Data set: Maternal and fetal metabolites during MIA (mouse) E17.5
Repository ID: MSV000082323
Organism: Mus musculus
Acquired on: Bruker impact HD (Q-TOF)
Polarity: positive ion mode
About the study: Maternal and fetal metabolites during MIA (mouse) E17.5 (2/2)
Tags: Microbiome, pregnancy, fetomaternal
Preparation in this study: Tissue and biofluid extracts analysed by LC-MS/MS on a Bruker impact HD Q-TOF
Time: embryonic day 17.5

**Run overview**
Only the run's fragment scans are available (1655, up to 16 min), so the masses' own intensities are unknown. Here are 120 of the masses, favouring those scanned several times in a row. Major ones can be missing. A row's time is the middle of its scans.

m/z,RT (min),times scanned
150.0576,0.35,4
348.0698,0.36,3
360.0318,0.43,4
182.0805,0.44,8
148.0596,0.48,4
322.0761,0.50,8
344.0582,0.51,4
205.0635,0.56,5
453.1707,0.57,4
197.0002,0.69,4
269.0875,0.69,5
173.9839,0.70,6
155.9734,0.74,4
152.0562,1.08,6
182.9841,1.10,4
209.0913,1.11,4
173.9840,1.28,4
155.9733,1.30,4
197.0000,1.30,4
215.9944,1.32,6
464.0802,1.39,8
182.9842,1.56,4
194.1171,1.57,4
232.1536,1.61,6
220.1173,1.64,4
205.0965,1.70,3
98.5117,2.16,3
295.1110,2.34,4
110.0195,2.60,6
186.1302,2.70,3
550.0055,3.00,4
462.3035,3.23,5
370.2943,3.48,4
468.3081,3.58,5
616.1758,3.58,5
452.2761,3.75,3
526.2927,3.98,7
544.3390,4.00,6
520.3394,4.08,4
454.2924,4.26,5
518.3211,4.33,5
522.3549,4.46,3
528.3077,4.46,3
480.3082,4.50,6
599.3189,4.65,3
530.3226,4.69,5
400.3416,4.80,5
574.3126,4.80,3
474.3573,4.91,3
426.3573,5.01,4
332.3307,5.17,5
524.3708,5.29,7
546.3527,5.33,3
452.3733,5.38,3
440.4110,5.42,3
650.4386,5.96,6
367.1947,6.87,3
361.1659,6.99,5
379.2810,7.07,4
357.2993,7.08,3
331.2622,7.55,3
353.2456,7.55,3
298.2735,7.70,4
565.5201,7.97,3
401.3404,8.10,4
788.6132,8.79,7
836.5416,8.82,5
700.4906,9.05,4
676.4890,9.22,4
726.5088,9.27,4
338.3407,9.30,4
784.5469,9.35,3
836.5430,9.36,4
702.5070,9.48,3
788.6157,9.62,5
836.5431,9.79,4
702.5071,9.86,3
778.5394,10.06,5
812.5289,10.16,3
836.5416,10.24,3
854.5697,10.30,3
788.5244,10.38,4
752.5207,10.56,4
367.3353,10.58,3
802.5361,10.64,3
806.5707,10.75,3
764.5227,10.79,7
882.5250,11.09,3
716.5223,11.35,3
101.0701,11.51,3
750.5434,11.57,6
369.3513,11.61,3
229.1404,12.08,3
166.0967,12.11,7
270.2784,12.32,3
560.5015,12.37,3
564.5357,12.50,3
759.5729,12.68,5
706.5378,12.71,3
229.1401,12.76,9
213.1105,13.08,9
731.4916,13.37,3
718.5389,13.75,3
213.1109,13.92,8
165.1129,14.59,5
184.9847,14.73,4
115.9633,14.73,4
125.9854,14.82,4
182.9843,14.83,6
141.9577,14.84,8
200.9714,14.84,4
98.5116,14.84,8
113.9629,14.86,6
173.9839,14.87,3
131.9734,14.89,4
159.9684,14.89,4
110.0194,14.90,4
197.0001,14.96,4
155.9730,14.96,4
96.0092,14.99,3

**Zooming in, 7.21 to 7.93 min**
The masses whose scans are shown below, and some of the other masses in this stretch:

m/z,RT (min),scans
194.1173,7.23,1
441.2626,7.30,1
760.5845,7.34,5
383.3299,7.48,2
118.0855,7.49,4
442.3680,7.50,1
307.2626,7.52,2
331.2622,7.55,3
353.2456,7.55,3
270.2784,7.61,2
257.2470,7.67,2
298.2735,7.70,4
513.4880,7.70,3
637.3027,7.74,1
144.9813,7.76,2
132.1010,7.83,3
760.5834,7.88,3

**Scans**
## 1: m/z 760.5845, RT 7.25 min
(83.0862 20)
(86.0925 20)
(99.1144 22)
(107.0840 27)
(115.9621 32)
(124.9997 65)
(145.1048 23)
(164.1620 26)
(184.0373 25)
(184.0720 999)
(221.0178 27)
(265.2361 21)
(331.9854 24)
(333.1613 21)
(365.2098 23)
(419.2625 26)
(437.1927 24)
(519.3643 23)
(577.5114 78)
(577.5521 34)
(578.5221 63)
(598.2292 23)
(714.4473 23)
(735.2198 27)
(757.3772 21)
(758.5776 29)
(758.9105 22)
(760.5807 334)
[M+H]+ of PC 34:1, C42H82NO8P (rule-based lipid annotation).

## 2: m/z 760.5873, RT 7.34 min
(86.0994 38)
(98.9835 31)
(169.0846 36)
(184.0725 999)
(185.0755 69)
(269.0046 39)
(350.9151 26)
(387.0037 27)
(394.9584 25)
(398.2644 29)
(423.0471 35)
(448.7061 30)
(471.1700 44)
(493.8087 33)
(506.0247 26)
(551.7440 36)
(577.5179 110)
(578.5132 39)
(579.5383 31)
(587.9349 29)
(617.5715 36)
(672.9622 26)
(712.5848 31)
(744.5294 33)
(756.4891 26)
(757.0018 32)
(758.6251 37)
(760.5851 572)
phosphatidylcholine; PC 34:1; C42H82NO8P; [M+H]+. Sum composition; the individual chains are not resolved.

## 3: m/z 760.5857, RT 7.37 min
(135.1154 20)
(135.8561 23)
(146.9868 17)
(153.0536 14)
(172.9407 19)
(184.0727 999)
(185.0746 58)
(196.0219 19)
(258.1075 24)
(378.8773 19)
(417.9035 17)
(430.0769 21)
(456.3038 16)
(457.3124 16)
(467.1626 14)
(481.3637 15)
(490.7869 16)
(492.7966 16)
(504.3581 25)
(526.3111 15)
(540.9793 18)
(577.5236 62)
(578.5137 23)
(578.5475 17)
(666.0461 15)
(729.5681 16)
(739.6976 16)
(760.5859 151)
PC 34:1, C42H82NO8P, [M+H]+; phosphatidylcholine by its class-specific fragments. Only the total of carbons and double bonds is known.

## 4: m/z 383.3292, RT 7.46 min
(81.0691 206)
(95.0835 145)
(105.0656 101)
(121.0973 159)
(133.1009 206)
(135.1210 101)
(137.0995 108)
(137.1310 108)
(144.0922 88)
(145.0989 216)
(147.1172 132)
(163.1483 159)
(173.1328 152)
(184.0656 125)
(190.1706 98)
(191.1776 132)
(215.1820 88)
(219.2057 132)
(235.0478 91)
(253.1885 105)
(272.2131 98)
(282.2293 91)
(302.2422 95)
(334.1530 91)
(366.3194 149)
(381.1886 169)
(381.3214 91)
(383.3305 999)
Ion formula probably C27H43O+. A better scan would help confirm this.

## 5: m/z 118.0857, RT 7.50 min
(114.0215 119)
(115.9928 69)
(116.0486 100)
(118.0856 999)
Ion formula probably C5H12NO2+. A better scan would help confirm this.

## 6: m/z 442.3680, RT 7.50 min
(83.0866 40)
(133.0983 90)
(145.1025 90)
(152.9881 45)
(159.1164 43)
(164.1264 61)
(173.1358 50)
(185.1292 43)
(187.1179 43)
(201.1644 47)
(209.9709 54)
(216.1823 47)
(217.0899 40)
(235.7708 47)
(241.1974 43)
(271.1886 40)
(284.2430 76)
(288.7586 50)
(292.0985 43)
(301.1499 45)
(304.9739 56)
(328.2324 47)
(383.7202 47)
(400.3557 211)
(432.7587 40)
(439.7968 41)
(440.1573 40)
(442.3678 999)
Mass differences fit C2H2O to 400.3557. Low-mass fragments fit 159.1164 C12H15+. No formula scored well. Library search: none.

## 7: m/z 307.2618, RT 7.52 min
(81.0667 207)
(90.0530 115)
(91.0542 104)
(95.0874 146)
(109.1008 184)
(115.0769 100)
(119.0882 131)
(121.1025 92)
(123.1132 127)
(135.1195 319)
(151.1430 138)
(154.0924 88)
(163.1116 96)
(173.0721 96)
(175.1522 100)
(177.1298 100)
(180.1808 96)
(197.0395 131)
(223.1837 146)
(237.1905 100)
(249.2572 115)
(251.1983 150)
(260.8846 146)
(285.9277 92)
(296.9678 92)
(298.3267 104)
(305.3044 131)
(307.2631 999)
Mass differences fit C4H8 to 251.1983. Ion formula probably C20H35O2+. Some main peaks are unassigned, so the spectrum may be mixed.

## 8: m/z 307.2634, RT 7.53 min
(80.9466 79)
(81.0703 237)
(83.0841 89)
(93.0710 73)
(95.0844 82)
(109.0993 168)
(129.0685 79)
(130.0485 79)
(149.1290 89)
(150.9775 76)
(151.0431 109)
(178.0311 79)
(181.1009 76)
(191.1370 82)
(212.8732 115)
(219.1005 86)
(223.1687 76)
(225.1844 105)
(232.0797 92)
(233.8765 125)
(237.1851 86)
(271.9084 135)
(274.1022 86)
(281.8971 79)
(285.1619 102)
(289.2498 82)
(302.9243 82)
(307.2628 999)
Composition C20H35O2+; not identified further.

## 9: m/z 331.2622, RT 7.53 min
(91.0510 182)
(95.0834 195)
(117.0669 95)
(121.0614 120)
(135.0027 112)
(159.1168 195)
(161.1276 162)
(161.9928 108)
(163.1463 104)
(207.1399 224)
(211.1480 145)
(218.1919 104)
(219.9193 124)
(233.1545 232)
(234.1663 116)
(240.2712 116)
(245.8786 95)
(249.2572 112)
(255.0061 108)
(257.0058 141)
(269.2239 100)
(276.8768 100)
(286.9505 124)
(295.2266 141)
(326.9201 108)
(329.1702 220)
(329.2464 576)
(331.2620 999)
Fragments: 249.2572 C18H33+, 159.1168 C12H15+. Ion formula probably C22H35O2+.

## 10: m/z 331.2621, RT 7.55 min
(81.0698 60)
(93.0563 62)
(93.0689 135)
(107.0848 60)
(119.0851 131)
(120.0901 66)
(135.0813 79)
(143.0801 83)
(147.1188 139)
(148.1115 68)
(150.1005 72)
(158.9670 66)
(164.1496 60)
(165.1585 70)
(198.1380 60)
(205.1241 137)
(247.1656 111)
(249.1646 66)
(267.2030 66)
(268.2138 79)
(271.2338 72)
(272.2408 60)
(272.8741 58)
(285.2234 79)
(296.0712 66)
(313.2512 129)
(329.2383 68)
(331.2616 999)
Mass differences fit H2O to 313.2512. Ion formula probably C22H35O2+.

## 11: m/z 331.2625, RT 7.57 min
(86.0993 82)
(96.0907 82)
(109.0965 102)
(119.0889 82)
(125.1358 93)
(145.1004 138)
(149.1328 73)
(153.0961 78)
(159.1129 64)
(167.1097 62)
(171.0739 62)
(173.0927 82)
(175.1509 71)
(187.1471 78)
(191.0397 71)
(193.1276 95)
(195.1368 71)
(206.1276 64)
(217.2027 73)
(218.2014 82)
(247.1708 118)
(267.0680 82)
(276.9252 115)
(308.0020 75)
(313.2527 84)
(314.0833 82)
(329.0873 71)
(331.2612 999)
Assigned product ions: 313.2527 C22H33O+, 187.1471 C14H19+, 145.1004 C11H13+. Composition C22H35O2+; not identified further.

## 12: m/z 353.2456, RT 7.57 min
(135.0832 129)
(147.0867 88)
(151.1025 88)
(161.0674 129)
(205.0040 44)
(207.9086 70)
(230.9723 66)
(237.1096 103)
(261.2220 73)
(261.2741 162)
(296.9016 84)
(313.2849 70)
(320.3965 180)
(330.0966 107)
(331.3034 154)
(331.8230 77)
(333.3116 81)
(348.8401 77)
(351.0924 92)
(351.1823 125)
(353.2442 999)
Composition C22H34NaO2+; not identified further. Another ion of the same compound would help confirm this. Some main peaks are unassigned, so the spectrum may be mixed.

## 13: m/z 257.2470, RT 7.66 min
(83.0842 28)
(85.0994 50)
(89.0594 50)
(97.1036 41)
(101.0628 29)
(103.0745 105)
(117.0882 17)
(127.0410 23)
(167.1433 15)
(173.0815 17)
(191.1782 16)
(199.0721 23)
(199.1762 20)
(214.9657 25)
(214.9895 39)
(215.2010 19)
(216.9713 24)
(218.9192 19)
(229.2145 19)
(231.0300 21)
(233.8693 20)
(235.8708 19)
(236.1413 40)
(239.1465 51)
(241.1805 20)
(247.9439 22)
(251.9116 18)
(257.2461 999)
Mass differences fit C2H4 to 229.2145. Assigned product ions: 229.2145 C14H29O2+, 191.1782 C14H23+, 103.0745 C5H11O2+. [M+H]+ of C16H32O2; a weak lead is Ethyl myristate, CCCCCCCCCCCCCC(=O)OCC or something close to it.

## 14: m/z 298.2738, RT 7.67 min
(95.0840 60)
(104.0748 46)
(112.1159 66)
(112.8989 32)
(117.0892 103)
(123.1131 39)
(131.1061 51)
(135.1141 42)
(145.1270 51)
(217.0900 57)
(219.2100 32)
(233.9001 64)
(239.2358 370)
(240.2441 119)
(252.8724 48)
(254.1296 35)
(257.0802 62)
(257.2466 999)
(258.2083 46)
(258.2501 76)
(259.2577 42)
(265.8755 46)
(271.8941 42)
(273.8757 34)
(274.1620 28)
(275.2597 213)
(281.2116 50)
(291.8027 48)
Ion formula probably C18H36NO2+. Another ion of the same compound would help confirm this.

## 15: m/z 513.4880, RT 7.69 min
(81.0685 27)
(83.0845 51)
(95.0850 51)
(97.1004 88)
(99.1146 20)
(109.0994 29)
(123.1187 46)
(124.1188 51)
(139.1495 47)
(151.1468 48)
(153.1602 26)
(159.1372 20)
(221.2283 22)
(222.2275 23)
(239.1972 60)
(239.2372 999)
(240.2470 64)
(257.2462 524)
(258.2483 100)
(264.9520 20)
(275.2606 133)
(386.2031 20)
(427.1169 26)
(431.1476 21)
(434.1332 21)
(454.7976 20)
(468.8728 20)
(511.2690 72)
Comes out with scan 13, and together they fit one molecule, C16H32O2, as [M+H]+ there and [2M+H]+ here. So this ion is probably C32H65O4+.

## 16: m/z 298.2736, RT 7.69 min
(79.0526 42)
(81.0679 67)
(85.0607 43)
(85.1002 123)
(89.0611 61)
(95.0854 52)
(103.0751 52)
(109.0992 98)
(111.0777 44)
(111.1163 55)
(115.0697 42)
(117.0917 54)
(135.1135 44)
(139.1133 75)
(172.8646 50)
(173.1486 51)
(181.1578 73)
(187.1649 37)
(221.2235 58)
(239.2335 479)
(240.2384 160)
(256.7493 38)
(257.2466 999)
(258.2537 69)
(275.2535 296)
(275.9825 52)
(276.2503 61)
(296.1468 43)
Ion formula probably C18H36NO2+. Another ion of the same compound would help confirm this.

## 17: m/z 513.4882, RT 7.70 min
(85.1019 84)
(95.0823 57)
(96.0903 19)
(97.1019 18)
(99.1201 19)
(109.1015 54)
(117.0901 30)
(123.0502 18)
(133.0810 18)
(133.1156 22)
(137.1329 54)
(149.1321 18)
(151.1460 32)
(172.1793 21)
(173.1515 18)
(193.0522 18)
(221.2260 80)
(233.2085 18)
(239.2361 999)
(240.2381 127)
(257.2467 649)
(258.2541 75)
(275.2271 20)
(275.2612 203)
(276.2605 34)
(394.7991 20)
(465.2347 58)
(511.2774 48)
Appears at about the same time as scan 13, and the two masses fit one molecule, C16H32O2, as [M+H]+ there and [2M+H]+ here. That would make the ion C32H65O4+.

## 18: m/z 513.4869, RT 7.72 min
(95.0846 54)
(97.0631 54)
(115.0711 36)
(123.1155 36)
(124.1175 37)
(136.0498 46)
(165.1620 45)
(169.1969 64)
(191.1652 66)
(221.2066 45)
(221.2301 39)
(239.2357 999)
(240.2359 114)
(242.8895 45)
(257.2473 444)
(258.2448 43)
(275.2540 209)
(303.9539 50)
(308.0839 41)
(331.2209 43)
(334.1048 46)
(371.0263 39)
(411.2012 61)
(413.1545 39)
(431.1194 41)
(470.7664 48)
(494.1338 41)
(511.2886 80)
Elutes with scan 13, and the two masses fit one molecule, C16H32O2, as [M+H]+ there and [2M+H]+ here. The ion is then C32H65O4+.

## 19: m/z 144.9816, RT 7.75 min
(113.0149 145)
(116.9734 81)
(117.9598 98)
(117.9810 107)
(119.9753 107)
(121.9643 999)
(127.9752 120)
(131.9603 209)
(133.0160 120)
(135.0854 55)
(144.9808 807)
Reads as inorganic or metal-containing ion. A better scan would help confirm this.

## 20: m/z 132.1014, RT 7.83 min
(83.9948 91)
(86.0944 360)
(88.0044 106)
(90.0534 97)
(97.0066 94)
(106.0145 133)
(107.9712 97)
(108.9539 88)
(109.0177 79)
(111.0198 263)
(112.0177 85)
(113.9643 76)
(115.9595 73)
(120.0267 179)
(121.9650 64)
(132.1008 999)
Mass differences fit C3H6 to 90.0534. Composition C6H14NO2+; not identified further.

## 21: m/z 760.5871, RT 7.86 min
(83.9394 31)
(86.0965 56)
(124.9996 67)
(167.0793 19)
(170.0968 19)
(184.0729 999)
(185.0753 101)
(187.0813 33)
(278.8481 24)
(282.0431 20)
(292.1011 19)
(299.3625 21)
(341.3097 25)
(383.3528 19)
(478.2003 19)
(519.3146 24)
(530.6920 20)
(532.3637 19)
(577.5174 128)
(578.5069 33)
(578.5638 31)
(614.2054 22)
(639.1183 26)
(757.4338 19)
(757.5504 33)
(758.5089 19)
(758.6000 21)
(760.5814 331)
Fragments are those of a phosphatidylcholine. Mass fits PC 34:1, C42H82NO8P, as [M+H]+.

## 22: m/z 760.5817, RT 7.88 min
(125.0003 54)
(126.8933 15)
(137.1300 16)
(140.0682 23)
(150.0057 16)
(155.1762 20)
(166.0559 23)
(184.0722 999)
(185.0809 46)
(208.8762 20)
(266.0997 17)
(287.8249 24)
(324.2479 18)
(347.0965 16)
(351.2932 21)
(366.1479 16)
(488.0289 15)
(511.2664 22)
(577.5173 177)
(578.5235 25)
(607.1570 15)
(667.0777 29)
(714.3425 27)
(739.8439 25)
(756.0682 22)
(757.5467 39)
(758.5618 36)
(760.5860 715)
Fragments: 577.5173 C37H69O4+, 185.0809 C9H13O4+, 184.0722 C5H15NO4P+, 125.0003 C2H6O4P+. [M+H]+ of PC 34:1, C42H82NO8P (rule-based lipid annotation). Sum composition; the individual chains are not resolved.

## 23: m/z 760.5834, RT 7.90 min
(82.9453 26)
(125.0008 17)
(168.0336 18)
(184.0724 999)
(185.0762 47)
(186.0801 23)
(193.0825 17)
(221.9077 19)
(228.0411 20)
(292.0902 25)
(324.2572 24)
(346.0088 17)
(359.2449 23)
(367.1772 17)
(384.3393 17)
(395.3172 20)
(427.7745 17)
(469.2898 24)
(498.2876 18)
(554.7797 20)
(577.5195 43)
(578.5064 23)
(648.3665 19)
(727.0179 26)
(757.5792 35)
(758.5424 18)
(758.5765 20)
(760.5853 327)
Level 3: PC 34:1 | C42H82NO8P | [M+H]+. Sum composition; the individual chains are not resolved.

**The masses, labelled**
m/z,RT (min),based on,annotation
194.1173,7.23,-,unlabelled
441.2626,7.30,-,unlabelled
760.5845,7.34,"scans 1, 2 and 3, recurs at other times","PC 34:1, C42H82NO8P [M+H]+ (perhaps background, or a peak's tail)"
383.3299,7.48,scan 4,tentatively C27H43O+
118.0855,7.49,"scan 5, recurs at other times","tentatively C5H12NO2+ (perhaps background, or a peak's tail)"
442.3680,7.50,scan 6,unlabelled
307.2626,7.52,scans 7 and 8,tentatively C20H35O2+ (the spectrum may be mixed)
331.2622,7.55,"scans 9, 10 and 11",tentatively C22H35O2+
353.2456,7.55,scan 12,probably C22H34NaO2+ (the spectrum may be mixed)
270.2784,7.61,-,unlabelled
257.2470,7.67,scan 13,"tentatively Ethyl myristate or an isomer, C16H32O2 [M+H]+"
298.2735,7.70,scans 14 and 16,tentatively C18H36NO2+
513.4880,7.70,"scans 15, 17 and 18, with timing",probably [2M+H]+ of the molecule that gives 257.2470 (tentatively Ethyl myristate or an isomer)
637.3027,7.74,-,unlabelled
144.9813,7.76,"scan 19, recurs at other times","probably an inorganic or metal-containing ion (perhaps background, or a peak's tail)"
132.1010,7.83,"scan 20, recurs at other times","probably C6H14NO2+ (perhaps background, or a peak's tail)"
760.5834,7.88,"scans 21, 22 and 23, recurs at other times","PC 34:1, C42H82NO8P [M+H]+ (perhaps background, or a peak's tail)"

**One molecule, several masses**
- At 7.67 min, 2 masses probably come from one molecule, tentatively Ethyl myristate or an isomer (C16H32O2): 257.2470 [M+H]+ and 513.4880 [2M+H]+.